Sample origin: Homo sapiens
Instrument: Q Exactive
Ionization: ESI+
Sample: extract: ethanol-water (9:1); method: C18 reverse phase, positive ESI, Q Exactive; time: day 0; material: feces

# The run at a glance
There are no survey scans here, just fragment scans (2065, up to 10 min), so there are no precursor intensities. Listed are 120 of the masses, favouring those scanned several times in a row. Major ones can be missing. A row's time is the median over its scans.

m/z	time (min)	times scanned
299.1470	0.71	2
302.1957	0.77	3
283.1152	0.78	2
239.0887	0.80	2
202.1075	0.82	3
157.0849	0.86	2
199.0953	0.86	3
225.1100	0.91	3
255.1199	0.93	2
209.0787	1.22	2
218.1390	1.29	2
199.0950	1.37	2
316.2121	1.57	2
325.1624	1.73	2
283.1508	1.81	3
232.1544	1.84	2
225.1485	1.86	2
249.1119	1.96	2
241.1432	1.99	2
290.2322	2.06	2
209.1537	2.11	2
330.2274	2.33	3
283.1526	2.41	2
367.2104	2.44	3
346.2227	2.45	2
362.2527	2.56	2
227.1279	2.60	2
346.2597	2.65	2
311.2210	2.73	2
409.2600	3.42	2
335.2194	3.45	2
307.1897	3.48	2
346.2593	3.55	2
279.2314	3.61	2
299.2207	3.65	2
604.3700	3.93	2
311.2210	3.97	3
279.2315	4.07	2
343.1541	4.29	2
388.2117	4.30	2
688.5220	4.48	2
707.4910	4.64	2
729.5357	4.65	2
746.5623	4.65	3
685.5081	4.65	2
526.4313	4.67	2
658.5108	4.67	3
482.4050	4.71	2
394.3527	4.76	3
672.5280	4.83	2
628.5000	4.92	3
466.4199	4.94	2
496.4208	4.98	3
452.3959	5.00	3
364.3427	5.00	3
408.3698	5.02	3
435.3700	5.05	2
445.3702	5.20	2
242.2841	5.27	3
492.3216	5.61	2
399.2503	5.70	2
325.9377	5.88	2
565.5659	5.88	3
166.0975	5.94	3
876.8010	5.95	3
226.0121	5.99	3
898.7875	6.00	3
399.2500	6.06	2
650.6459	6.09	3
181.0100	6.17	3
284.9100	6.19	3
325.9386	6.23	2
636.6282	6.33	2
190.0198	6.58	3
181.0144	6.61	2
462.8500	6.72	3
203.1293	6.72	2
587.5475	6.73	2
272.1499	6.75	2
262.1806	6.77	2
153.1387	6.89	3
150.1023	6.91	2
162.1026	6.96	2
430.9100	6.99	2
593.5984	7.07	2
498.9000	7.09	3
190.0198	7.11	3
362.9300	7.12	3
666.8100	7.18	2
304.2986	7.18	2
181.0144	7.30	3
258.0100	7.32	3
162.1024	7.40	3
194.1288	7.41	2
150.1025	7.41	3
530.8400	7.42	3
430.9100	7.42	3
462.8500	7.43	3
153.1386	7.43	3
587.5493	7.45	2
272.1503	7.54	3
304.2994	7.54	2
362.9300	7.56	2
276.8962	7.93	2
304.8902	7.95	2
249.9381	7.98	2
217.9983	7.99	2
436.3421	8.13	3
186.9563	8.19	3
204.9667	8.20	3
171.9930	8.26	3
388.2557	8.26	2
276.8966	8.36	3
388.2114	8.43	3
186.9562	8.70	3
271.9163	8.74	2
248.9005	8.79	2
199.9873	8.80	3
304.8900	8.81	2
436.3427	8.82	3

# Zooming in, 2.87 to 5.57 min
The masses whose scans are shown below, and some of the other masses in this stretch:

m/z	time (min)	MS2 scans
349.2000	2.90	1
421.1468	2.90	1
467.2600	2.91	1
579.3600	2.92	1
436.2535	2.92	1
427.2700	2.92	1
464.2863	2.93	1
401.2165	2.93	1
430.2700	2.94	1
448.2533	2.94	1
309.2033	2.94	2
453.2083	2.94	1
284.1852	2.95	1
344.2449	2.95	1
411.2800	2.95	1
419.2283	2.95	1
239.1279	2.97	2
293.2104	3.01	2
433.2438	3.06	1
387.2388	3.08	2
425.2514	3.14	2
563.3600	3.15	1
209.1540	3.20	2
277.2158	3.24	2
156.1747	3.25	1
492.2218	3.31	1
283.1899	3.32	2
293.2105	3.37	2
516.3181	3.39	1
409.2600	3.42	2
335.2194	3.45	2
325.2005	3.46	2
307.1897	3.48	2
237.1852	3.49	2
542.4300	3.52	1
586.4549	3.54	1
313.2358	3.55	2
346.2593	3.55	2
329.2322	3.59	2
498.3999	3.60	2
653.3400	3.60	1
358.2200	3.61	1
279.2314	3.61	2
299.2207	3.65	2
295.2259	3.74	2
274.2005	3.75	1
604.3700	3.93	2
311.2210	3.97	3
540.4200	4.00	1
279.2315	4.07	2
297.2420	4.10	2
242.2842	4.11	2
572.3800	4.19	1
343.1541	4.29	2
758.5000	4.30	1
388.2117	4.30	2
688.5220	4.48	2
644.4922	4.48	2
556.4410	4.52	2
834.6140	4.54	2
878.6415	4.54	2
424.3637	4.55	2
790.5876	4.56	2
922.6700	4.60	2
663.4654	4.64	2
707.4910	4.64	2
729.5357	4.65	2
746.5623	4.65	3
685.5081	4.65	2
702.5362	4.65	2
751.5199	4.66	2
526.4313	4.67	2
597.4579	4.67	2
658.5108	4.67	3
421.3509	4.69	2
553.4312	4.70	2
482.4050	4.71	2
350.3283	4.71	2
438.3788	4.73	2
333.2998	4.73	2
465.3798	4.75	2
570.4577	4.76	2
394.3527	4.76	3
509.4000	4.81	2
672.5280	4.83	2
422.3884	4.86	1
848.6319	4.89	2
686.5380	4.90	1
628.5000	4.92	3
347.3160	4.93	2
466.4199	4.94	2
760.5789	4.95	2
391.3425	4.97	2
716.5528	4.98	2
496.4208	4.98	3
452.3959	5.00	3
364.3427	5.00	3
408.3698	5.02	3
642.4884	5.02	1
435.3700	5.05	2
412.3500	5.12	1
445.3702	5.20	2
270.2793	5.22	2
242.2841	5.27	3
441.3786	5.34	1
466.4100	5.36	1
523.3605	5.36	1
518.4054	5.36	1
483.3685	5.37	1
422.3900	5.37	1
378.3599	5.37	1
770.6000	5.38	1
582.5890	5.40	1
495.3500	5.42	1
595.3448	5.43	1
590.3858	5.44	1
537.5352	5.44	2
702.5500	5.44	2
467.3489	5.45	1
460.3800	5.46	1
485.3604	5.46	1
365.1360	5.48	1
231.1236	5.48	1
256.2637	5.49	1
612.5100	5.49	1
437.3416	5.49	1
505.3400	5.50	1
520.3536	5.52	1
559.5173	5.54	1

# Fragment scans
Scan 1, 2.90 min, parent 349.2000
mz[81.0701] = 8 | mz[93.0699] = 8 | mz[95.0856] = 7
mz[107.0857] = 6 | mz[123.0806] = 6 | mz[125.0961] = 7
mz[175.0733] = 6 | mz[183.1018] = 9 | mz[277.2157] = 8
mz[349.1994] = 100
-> Peaks explained: 277.2157 C18H29O2+, 183.1018 C10H15O3+, 125.0961 C8H13O+, 95.0856 C7H11+, 93.0699 C7H9+, 81.0701 C6H9+. Ion C20H29O5+, likely [M+H]+ of C20H28O5; structure open.

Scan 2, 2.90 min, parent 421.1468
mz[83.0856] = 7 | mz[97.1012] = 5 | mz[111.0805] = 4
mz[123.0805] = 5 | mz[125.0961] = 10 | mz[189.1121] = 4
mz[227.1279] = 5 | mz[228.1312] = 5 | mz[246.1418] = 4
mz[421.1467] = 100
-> Tentative composition C19H26NaO9+. This ion alone may not settle the call.

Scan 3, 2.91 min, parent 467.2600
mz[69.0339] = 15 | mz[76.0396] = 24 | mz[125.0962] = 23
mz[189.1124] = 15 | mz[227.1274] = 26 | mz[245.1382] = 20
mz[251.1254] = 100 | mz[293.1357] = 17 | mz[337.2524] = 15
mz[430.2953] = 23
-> Low-mass fragments fit 76.0396 C2H6NO2+, 69.0339 C4H5O+. No formula scored well. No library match.

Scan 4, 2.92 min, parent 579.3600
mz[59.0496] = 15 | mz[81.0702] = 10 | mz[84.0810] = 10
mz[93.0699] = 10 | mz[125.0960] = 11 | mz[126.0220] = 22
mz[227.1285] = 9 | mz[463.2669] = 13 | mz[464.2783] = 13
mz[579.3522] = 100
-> Low-mass fragments fit 93.0699 C7H9+, 84.0810 C5H10N+, 81.0702 C6H9+, 59.0496 C3H7O+. Often a marker: 84.0810 (lysine or pipecolate immonium); isomers are possible. No formula scored well. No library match.

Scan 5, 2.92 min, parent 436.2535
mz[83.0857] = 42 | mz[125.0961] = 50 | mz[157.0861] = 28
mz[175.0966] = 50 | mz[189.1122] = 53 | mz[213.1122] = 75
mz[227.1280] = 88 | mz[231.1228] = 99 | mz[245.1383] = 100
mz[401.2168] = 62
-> Losses from the precursor: H2O + NH3 to 401.2168. Peaks explained: 245.1383 C12H21O5+, 231.1228 C11H19O5+, 227.1280 C12H19O4+. Tentative composition C20H38NO9+.

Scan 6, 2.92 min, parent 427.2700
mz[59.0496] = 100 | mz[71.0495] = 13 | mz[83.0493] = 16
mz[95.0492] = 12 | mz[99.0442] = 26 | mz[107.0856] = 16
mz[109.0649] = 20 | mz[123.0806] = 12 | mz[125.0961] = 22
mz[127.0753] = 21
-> Tentative composition C23H39O7+. This scan alone may not settle the call.

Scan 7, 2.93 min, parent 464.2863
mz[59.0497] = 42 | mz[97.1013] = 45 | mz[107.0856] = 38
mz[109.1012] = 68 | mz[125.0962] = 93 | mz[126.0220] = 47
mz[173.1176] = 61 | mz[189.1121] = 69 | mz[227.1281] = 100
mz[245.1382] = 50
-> Tentative composition C22H42NO9+.

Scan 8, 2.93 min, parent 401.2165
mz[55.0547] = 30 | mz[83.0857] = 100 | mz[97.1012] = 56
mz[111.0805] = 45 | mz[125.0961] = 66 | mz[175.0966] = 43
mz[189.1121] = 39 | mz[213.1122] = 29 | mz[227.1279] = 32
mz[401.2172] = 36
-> Assigned ions: 125.0961 C8H13O+, 97.1012 C7H13+, 83.0857 C6H11+. Tentative composition C20H33O8+.

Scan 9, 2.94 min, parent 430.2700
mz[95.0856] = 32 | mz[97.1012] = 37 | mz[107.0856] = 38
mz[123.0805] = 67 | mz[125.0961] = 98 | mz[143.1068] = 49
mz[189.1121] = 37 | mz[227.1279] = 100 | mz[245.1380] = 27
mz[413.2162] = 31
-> Low-mass fragments fit 107.0856 C8H11+, 97.1012 C7H13+, 95.0856 C7H11+. Ranked ion formulas (unconfirmed): C24H36N3O4+ 0.17. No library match.

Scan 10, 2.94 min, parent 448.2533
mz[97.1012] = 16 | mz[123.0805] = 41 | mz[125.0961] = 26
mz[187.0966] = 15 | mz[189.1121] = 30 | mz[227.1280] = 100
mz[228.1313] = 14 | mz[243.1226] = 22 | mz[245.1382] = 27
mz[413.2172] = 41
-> Losses from the precursor: H2O + NH3 to 413.2172. Assigned product ions: 413.2172 C21H33O8+, 227.1280 C12H19O4+, 189.1121 C9H17O4+, 123.0805 C8H11O+. Tentative composition C21H38NO9+.

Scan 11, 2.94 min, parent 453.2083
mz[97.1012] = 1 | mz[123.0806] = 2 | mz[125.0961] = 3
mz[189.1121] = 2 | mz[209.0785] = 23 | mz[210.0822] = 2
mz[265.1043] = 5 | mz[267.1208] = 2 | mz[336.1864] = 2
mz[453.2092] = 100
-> Assigned product ions: 265.1043 C12H18NaO5+, 209.0785 C9H14NaO4+, 189.1121 C9H17O4+, 125.0961 C8H13O+. Ion C21H34NaO9+, likely [M+Na]+ of C21H34O9; structure open.

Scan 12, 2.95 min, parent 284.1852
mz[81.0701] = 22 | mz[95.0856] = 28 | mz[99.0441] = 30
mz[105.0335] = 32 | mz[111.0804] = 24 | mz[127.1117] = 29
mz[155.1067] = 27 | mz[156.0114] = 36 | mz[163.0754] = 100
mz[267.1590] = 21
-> Losses from the precursor: NH3 to 267.1590. Assigned product ions: 127.1117 C8H15O+, 105.0335 C7H5O+, 99.0441 C5H7O2+, 95.0856 C7H11+. Tentative composition C15H26NO4+.

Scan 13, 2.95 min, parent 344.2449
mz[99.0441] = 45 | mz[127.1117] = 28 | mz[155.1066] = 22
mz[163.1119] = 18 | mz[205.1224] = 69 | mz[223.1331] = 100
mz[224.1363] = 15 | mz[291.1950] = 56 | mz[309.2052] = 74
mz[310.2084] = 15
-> Peaks explained: 309.2052 C18H29O4+, 291.1950 C18H27O3+, 99.0441 C5H7O2+. Ion C18H34NO5+, likely [M+NH4]+ of C18H30O5; structure open.

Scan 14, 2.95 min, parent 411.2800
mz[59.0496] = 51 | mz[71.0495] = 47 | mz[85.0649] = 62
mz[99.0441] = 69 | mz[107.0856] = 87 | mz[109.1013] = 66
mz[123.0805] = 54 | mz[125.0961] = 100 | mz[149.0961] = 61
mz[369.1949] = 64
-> Low-mass fragments fit 109.1013 C8H13+, 107.0856 C8H11+, 71.0495 C4H7O+, 59.0496 C3H7O+. No formula scored well. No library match.

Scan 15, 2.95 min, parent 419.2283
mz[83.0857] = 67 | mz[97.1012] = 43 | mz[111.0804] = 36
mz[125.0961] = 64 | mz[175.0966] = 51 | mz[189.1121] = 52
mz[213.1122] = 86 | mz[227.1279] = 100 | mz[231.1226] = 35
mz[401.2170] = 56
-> Losses from the precursor: H2O to 401.2170. Peaks explained: 227.1279 C12H19O4+, 213.1122 C11H17O4+, 125.0961 C8H13O+, 83.0857 C6H11+. Tentative composition C20H35O9+.

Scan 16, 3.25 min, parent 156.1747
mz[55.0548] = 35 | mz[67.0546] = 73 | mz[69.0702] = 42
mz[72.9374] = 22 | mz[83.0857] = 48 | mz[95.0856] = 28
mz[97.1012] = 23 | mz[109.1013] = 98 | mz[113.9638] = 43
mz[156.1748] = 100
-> Losses from the precursor: C3H9N to 97.1012. Assigned ions: 83.0857 C6H11+, 69.0702 C5H9+, 67.0546 C5H7+. Composition C10H22N+; not identified further.

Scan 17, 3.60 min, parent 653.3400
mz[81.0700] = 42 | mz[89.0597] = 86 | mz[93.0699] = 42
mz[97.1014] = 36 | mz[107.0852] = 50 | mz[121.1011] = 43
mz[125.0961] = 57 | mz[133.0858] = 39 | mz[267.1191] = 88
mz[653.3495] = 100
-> Low-mass fragments fit 121.1011 C9H13+, 107.0852 C8H11+, 93.0699 C7H9+, 89.0597 C4H9O2+, 81.0700 C6H9+. Often a marker: 89.0597 (polyethylene glycol unit); isomers are possible. No formula scored well. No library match.

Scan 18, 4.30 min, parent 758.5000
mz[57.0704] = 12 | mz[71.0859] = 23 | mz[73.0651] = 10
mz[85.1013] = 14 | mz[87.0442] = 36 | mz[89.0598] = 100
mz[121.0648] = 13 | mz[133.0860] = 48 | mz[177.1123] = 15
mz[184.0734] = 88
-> Low-mass fragments fit 89.0598 C4H9O2+, 87.0442 C4H7O2+, 85.1013 C6H13+, 71.0859 C5H11+, 57.0704 C4H9+. Often a marker: 89.0598 (polyethylene glycol unit); isomers are possible. No formula scored well. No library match.

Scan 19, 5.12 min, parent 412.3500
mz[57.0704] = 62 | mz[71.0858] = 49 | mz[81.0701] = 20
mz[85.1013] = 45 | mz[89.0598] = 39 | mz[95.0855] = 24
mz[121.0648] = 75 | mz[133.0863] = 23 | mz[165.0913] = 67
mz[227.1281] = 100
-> Low-mass fragments fit 95.0855 C7H11+, 89.0598 C4H9O2+, 85.1013 C6H13+, 71.0858 C5H11+, 57.0704 C4H9+. Often a marker: 89.0598 (polyethylene glycol unit); isomers are possible. No formula scored well. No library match.

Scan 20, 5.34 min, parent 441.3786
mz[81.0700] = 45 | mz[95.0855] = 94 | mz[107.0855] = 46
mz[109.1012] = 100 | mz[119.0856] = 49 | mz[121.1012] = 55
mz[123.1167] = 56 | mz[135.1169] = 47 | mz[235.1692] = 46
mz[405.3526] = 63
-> Low-mass fragments fit 123.1167 C9H15+, 121.1012 C9H13+, 119.0856 C9H11+, 109.1012 C8H13+, 95.0855 C7H11+. No formula scored well. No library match.

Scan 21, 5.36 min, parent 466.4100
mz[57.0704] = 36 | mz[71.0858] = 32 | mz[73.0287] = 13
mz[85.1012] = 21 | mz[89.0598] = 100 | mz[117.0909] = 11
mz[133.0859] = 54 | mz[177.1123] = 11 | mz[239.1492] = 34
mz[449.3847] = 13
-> Losses from the precursor: NH3 to 449.3847. Fragment formulas: 449.3847 C25H53O6+, 239.1492 C10H23O6+, 85.1012 C6H13+, 73.0287 C3H5O2+, 71.0858 C5H11+, 57.0704 C4H9+. [M+NH4]+ of C25H52O6; a weak lead is CCCCCCCCCCCCCCCOCCOCCOCCOCCOCCO or something close to it. Likely class: Organooxygen compounds.

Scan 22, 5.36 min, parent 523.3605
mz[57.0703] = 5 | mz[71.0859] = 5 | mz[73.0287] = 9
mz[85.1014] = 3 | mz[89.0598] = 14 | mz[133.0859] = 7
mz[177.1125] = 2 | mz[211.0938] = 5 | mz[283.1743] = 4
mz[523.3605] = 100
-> Peaks explained: 211.0938 C9H16NaO4+, 73.0287 C3H5O2+, 71.0859 C5H11+, 57.0703 C4H9+. Tentative composition C28H52NaO7+.

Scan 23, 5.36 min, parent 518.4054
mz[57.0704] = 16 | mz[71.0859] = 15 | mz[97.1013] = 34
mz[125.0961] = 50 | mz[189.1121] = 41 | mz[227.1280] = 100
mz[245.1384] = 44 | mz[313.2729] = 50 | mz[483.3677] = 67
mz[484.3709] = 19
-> Losses from the precursor: H2O + NH3 to 483.3677. Tentative composition C28H56NO7+.

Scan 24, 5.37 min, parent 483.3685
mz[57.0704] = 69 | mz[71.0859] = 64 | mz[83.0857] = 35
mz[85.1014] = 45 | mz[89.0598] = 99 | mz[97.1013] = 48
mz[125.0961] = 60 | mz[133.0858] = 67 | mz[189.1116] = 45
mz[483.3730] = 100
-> Ranked ion formulas (unconfirmed): C28H51O6+ 0.80. If right, neutral C28H50O6, [M+H]+. Under C28H51O6+: assigned product ions: 125.0961 C8H13O+, 97.1013 C7H13+, 71.0859 C5H11+, 57.0704 C4H9+. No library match.

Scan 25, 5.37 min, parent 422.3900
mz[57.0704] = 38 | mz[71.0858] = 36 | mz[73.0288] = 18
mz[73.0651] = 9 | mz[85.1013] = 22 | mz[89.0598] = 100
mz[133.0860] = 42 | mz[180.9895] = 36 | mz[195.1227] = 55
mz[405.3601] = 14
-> Low-mass fragments fit 89.0598 C4H9O2+, 85.1013 C6H13+, 73.0288 C3H5O2+, 71.0858 C5H11+, 57.0704 C4H9+. Often a marker: 89.0598 (polyethylene glycol unit); isomers are possible. No formula scored well. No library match.

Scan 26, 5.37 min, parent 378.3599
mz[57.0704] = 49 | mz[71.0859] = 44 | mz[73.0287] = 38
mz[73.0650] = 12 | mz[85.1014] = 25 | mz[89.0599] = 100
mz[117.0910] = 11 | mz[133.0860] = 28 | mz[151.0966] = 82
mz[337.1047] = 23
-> Assigned ions: 151.0966 C6H15O4+, 57.0704 C4H9+. [M+NH4]+ of C21H44O4; a weak lead is 2-[2-(2-pentadecoxyethoxy)ethoxy]ethanol, CCCCCCCCCCCCCCCOCCOCCOCCO or something close to it. Likely class: Organooxygen compounds.

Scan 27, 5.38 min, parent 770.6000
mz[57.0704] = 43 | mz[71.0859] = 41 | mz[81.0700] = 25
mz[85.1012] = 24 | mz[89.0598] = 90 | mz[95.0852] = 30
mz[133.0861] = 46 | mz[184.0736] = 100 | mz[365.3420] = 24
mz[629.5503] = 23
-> Low-mass fragments fit 95.0852 C7H11+, 89.0598 C4H9O2+, 81.0700 C6H9+, 71.0859 C5H11+, 57.0704 C4H9+. Often a marker: 89.0598 (polyethylene glycol unit); isomers are possible. No formula scored well. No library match.

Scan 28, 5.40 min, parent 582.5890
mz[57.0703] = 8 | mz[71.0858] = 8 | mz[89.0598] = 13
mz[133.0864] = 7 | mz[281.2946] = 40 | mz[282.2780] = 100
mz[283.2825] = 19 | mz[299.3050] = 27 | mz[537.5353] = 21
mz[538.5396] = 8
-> Assigned product ions: 537.5353 C34H69N2O2+, 299.3050 C18H39N2O+, 282.2780 C18H36NO+, 281.2946 C18H37N2+. Tentative composition C36H76N3O2+.
Ranked candidates for C36H72N2O2 [M+NH4]+:
  0.16 N-[2-(hexadecanoylamino)ethyl]octadecanamide, CCCCCCCCCCCCCCCCCC(=O)NCCNC(=O)CCCCCCCCCCCCCCC
  0.84 other

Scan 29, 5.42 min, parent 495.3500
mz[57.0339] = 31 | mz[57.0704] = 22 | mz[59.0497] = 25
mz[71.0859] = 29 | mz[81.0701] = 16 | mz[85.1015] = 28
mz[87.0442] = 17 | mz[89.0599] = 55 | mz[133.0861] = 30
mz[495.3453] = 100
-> Low-mass fragments fit 89.0599 C4H9O2+, 85.1015 C6H13+, 71.0859 C5H11+, 59.0497 C3H7O+, 57.0339 C3H5O+. Often a marker: 89.0599 (polyethylene glycol unit); isomers are possible. Ranked ion formulas (unconfirmed): C25H51O9+ 0.46. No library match.

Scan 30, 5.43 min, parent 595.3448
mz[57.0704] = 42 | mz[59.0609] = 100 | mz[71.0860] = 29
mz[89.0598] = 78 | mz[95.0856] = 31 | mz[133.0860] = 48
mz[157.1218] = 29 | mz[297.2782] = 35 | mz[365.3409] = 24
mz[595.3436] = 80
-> Low-mass fragments fit 95.0856 C7H11+, 89.0598 C4H9O2+, 71.0860 C5H11+, 59.0609 C2H7N2+, 57.0704 C4H9+. Often a marker: 89.0598 (polyethylene glycol unit); isomers are possible. Ranked ion formulas (unconfirmed): C27H51N2O12+ 0.09. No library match.

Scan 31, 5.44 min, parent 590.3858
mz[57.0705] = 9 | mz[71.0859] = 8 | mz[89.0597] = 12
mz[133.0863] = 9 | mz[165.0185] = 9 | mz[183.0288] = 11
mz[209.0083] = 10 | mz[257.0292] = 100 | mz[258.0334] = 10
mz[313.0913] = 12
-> Low-mass fragments fit 133.0863 C6H13O3+, 89.0597 C4H9O2+, 71.0859 C5H11+, 57.0705 C4H9+. No formula scored well. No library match.

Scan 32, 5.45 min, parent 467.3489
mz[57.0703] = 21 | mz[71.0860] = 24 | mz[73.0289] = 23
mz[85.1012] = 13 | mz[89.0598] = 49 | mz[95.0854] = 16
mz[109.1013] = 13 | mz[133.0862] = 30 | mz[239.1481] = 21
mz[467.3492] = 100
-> Ion C29H48NaO3+, likely [M+Na]+ of C29H48O3; structure open. Likely class: Steroids and steroid derivatives. This ion alone may not settle the call.

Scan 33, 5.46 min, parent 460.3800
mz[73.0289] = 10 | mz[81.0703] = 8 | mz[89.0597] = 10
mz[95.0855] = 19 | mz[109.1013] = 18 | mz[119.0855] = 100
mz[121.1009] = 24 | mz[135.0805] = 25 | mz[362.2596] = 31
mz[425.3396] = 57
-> Assigned ions: 425.3396 C29H45O2+, 135.0805 C9H11O+, 121.1009 C9H13+, 119.0855 C9H11+. Tentative composition C29H50NO3+.

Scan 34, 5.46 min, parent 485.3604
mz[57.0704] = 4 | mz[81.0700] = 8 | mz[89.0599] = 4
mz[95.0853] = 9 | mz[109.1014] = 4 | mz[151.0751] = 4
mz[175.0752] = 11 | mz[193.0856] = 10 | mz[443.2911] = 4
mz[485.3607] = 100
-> Tentative composition C31H49O4+. This scan alone may not settle the call.

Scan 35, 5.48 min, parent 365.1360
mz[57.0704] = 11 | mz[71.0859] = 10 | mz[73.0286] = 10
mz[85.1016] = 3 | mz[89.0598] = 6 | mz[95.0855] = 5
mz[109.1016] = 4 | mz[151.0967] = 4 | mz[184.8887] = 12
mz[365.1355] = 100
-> Composition C20H22NaO5+; not identified further. Likely class: Benzene and substituted derivatives. This ion alone may not settle the call.

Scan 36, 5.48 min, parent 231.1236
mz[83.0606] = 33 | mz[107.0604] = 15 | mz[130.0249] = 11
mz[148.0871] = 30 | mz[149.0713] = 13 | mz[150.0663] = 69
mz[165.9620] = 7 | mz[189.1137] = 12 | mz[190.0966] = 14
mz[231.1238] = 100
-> Losses from the precursor: C2H2O to 189.1137. Ion C12H15N4O+, likely [M+H]+ of C12H14N4O; structure open. This scan alone may not settle the call.

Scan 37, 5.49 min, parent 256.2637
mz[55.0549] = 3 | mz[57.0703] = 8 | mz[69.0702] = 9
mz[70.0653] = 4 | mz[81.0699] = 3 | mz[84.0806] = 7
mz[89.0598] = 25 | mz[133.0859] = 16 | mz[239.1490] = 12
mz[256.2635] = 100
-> Tentative composition C16H34NO+. This scan alone may not settle the call.

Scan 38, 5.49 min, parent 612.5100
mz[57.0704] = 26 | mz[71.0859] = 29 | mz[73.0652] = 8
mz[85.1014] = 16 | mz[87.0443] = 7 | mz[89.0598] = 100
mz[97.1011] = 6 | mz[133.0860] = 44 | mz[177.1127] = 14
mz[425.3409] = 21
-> Low-mass fragments fit 89.0598 C4H9O2+, 85.1014 C6H13+, 73.0652 C4H9O+, 71.0859 C5H11+, 57.0704 C4H9+. Often a marker: 89.0598 (polyethylene glycol unit); isomers are possible. No formula scored well. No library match.

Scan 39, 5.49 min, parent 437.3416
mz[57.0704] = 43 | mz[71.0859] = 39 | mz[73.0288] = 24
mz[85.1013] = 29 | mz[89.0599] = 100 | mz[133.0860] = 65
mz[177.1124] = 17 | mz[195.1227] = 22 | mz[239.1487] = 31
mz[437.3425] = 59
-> Tentative composition C30H45O2+. This ion alone may not settle the call.

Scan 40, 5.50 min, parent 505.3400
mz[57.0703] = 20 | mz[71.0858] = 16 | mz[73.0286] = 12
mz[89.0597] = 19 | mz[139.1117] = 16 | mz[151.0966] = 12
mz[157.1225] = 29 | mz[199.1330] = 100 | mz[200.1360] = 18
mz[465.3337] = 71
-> Low-mass fragments fit 89.0597 C4H9O2+, 73.0286 C3H5O2+, 71.0858 C5H11+, 57.0703 C4H9+. Often a marker: 89.0597 (polyethylene glycol unit); isomers are possible. No formula scored well. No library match.

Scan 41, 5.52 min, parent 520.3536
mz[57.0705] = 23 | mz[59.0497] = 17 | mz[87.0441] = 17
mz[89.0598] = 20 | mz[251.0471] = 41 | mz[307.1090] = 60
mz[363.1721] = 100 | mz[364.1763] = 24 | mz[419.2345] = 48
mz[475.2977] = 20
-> Losses from the precursor: C2H7N to 475.2977. Fragments: 419.2345 C24H36O4P+, 363.1721 C20H28O4P+, 307.1090 C16H20O4P+. [M+NH4]+ of C30H47O4P; best candidate, uncertain: bis(2,4-ditert-butylphenyl) ethyl phosphate, CCOP(=O)(Oc1ccc(C(C)(C)C)cc1C(C)(C)C)Oc1ccc(C(C)(C)C)cc1C(C)(C)C.
Ranked candidates for C30H47O4P [M+NH4]+:
  0.63 bis(2,4-ditert-butylphenyl) ethyl phosphate, CCOP(=O)(Oc1ccc(C(C)(C)C)cc1C(C)(C)C)Oc1ccc(C(C)(C)C)cc1C(C)(C)C
  0.37 other

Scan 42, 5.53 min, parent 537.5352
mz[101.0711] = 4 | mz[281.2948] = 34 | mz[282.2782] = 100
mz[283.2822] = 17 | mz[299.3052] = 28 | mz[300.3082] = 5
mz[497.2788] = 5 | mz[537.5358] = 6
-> Assigned product ions: 299.3052 C18H39N2O+, 282.2782 C18H36NO+, 281.2948 C18H37N2+. [M+H]+ of C34H68N2O2; a weak lead is N-[2-(hexadecanoylamino)ethyl]hexadecanamide, CCCCCCCCCCCCCCCC(=O)NCCNC(=O)CCCCCCCCCCCCCCC or something close to it.

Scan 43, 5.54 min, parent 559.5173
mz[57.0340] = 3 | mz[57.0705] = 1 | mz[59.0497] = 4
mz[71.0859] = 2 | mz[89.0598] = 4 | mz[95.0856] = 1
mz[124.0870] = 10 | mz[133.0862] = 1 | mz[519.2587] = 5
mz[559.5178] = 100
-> Composition C34H68N2NaO2+; not identified further. This ion alone may not settle the call.

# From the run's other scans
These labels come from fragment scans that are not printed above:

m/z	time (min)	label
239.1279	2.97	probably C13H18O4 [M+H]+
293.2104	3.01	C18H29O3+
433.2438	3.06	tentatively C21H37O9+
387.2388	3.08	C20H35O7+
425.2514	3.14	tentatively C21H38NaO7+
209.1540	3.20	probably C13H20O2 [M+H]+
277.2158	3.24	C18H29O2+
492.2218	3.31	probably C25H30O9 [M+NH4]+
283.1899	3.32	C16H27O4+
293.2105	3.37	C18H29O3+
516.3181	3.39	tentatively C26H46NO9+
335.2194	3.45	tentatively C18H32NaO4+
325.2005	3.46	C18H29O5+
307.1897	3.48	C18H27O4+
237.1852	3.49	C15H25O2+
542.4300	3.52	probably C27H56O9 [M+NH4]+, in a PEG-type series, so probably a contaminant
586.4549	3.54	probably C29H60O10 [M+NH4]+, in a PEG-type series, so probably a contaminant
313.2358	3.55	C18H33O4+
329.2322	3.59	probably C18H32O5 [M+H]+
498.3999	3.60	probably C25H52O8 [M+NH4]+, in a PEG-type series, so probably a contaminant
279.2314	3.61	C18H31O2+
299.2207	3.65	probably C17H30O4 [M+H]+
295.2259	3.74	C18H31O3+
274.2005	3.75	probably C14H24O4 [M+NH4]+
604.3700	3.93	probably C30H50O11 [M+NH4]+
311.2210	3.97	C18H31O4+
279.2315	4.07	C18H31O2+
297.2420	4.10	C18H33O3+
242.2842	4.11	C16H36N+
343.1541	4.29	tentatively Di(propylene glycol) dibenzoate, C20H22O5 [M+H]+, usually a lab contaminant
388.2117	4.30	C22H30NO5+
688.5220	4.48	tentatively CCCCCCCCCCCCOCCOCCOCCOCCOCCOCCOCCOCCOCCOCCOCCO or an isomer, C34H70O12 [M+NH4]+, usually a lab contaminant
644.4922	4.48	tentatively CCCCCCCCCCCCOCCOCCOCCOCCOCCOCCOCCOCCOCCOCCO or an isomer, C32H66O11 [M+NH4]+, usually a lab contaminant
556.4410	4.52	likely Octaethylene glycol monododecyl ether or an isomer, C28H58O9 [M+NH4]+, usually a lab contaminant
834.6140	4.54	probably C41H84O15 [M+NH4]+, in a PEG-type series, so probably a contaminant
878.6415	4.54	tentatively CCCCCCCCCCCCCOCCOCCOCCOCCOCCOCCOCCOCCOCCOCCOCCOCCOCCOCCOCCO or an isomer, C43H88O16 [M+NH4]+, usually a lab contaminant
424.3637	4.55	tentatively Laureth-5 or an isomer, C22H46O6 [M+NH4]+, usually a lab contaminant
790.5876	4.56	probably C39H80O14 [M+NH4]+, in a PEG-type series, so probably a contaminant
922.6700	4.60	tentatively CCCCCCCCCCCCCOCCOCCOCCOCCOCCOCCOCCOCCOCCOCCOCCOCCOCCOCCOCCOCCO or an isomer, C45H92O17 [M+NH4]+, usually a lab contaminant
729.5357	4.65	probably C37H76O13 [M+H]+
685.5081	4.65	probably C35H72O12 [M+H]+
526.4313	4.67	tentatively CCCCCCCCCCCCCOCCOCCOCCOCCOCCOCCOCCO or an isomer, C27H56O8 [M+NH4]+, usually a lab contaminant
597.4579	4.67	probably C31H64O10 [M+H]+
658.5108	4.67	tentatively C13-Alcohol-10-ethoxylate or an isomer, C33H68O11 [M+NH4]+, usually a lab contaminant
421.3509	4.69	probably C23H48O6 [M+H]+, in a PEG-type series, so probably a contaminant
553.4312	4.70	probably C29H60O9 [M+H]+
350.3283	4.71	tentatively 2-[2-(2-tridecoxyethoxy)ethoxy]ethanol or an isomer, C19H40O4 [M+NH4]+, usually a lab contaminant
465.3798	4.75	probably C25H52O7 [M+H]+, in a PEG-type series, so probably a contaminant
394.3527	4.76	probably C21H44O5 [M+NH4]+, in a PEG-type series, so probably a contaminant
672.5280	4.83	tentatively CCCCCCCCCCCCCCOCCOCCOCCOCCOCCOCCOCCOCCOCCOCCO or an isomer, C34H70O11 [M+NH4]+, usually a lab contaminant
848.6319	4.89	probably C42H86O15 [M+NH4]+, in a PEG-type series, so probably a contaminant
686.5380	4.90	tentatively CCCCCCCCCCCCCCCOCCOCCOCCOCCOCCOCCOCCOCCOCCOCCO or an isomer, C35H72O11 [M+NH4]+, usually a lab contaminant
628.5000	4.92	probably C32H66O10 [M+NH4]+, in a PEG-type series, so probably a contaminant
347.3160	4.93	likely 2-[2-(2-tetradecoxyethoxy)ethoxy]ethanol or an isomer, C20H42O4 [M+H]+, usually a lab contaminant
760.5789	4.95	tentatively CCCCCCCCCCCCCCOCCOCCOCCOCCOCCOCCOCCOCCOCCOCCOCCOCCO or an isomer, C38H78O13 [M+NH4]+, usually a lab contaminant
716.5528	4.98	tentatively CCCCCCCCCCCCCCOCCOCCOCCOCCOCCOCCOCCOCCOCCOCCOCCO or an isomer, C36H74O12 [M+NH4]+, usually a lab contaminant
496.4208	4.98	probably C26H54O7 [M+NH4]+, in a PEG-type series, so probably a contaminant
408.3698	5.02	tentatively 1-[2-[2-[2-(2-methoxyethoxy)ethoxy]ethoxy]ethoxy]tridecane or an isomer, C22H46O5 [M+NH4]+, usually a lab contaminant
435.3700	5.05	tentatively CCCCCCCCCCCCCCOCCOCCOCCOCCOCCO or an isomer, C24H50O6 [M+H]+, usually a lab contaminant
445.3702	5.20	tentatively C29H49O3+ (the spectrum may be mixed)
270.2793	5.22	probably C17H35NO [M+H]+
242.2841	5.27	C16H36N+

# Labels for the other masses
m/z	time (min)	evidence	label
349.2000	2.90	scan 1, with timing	probably C20H28O5 [M+H]+, though it may just be [M+Na]+ of the molecule that gives 344.2449 (C18H30O5)
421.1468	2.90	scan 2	tentatively C19H26NaO9+
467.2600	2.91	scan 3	unknown
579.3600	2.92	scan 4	unknown
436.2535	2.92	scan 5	tentatively C20H38NO9+
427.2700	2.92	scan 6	tentatively C23H39O7+
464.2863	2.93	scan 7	tentatively C22H42NO9+
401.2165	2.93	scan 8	tentatively C20H33O8+
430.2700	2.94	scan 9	unknown
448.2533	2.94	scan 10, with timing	probably [M+NH4]+ of the molecule that gives 453.2083 (C21H34O9)
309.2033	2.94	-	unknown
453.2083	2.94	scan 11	probably C21H34O9 [M+Na]+
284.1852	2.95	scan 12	tentatively C15H26NO4+
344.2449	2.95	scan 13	probably C18H30O5 [M+NH4]+
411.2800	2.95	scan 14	unknown
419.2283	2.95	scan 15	tentatively C20H35O9+
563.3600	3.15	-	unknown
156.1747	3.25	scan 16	probably C10H22N+
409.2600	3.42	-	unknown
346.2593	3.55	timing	probably [M+NH4]+ of the molecule that gives 329.2322 (C18H32O5)
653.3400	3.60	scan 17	unknown
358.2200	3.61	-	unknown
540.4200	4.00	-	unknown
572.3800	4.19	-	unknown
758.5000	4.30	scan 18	unknown
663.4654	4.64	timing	probably [M+Na]+ of the molecule that gives 658.5108 (tentatively C13-Alcohol-10-ethoxylate or an isomer), usually a lab contaminant
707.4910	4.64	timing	probably [M+Na]+ of the molecule that gives 685.5081 (C35H72O12)
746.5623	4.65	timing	probably [M+NH4]+ of the molecule that gives 729.5357 (C37H76O13)
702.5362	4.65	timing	probably [M+NH4]+ of the molecule that gives 685.5081 (C35H72O12)
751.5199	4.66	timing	probably [M+Na]+ of the molecule that gives 729.5357 (C37H76O13)
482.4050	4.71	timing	probably [M+NH4]+ of the molecule that gives 465.3798 (C25H52O7), in a PEG-type series, so probably a contaminant
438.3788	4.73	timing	probably [M+NH4]+ of the molecule that gives 421.3509 (C23H48O6), in a PEG-type series, so probably a contaminant
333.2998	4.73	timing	probably [M+H]+ of the molecule that gives 350.3283 (tentatively 2-[2-(2-tridecoxyethoxy)ethoxy]ethanol or an isomer), usually a lab contaminant
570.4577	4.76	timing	probably [M+NH4]+ of the molecule that gives 553.4312 (C29H60O9)
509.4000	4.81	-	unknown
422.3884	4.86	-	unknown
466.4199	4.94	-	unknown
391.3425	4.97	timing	probably [M+H]+ of the molecule that gives 408.3698 (C22H46O5), usually a lab contaminant
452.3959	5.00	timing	probably [M+NH4]+ of the molecule that gives 435.3700 (tentatively CCCCCCCCCCCCCCOCCOCCOCCOCCOCCO or an isomer), usually a lab contaminant
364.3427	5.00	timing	probably [M+NH4]+ of the molecule that gives 347.3160 (likely 2-[2-(2-tetradecoxyethoxy)ethoxy]ethanol or an isomer), usually a lab contaminant
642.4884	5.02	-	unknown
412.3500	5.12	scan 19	unknown
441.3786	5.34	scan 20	unknown
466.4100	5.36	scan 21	tentatively CCCCCCCCCCCCCCCOCCOCCOCCOCCOCCO or an isomer, C25H52O6 [M+NH4]+, usually a lab contaminant
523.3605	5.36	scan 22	tentatively C28H52NaO7+
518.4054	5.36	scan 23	tentatively C28H56NO7+
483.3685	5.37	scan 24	unknown
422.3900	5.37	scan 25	unknown
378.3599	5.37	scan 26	tentatively 2-[2-(2-pentadecoxyethoxy)ethoxy]ethanol or an isomer, C21H44O4 [M+NH4]+, usually a lab contaminant
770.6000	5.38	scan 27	unknown
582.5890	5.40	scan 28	tentatively C36H76N3O2+
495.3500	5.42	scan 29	unknown
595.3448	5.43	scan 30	unknown
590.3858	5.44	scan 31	unknown
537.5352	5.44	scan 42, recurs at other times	tentatively N-[2-(hexadecanoylamino)ethyl]hexadecanamide or an isomer, C34H68N2O2 [M+H]+, usually a lab contaminant (perhaps background, or a peak's tail)
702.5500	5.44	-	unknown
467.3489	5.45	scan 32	probably C29H48O3 [M+Na]+
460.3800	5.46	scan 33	tentatively C29H50NO3+
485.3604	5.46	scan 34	tentatively C31H49O4+
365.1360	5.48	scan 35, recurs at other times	probably C20H22NaO5+ (perhaps background, or a peak's tail)
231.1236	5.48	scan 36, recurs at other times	probably C12H14N4O [M+H]+ (perhaps background, or a peak's tail)
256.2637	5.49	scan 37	tentatively C16H34NO+
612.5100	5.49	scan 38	unknown
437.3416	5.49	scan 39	tentatively C30H45O2+
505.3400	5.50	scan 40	unknown
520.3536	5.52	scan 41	tentatively bis(2,4-ditert-butylphenyl) ethyl phosphate, C30H47O4P [M+NH4]+, usually a lab contaminant
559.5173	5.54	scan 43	probably C34H68N2NaO2+

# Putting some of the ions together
- At 2.94 min, 2 masses probably come from one molecule, C21H34O9: 453.2083 [M+Na]+ and 448.2533 [M+NH4]+.
- At 3.59 min, 2 masses probably come from one molecule, C18H32O5: 329.2322 [M+H]+ and 346.2593 [M+NH4]+.
- At 4.65 min, 3 masses probably come from one molecule, C37H76O13: 729.5357 [M+H]+, 751.5199 [M+Na]+ and 746.5623 [M+NH4]+.
- At 4.65 min, 3 masses probably come from one molecule, C35H72O12: 685.5081 [M+H]+, 707.4910 [M+Na]+ and 702.5362 [M+NH4]+.
- At 4.67 min, 2 masses probably come from one molecule, tentatively C13-Alcohol-10-ethoxylate or an isomer (C33H68O11), usually a lab contaminant: 658.5108 [M+NH4]+ and 663.4654 [M+Na]+.
- At 4.69 min, 2 masses probably come from one molecule, C23H48O6, in a PEG-type series, so probably a contaminant: 421.3509 [M+H]+ and 438.3788 [M+NH4]+.
- At 4.70 min, 2 masses probably come from one molecule, C29H60O9: 553.4312 [M+H]+ and 570.4577 [M+NH4]+.
- At 4.71 min, 2 masses probably come from one molecule, tentatively 2-[2-(2-tridecoxyethoxy)ethoxy]ethanol or an isomer (C19H40O4), usually a lab contaminant: 350.3283 [M+NH4]+ and 333.2998 [M+H]+.
- At 4.75 min, 2 masses probably come from one molecule, C25H52O7, in a PEG-type series, so probably a contaminant: 465.3798 [M+H]+ and 482.4050 [M+NH4]+.
- At 4.93 min, 2 masses probably come from one molecule, likely 2-[2-(2-tetradecoxyethoxy)ethoxy]ethanol or an isomer (C20H42O4), usually a lab contaminant: 347.3160 [M+H]+ and 364.3427 [M+NH4]+.
- At 5.02 min, 2 masses probably come from one molecule, tentatively 1-[2-[2-[2-(2-methoxyethoxy)ethoxy]ethoxy]ethoxy]tridecane or an isomer (C22H46O5), usually a lab contaminant: 408.3698 [M+NH4]+ and 391.3425 [M+H]+.
- At 5.05 min, 2 masses probably come from one molecule, tentatively CCCCCCCCCCCCCCOCCOCCOCCOCCOCCO or an isomer (C24H50O6), usually a lab contaminant: 435.3700 [M+H]+ and 452.3959 [M+NH4]+.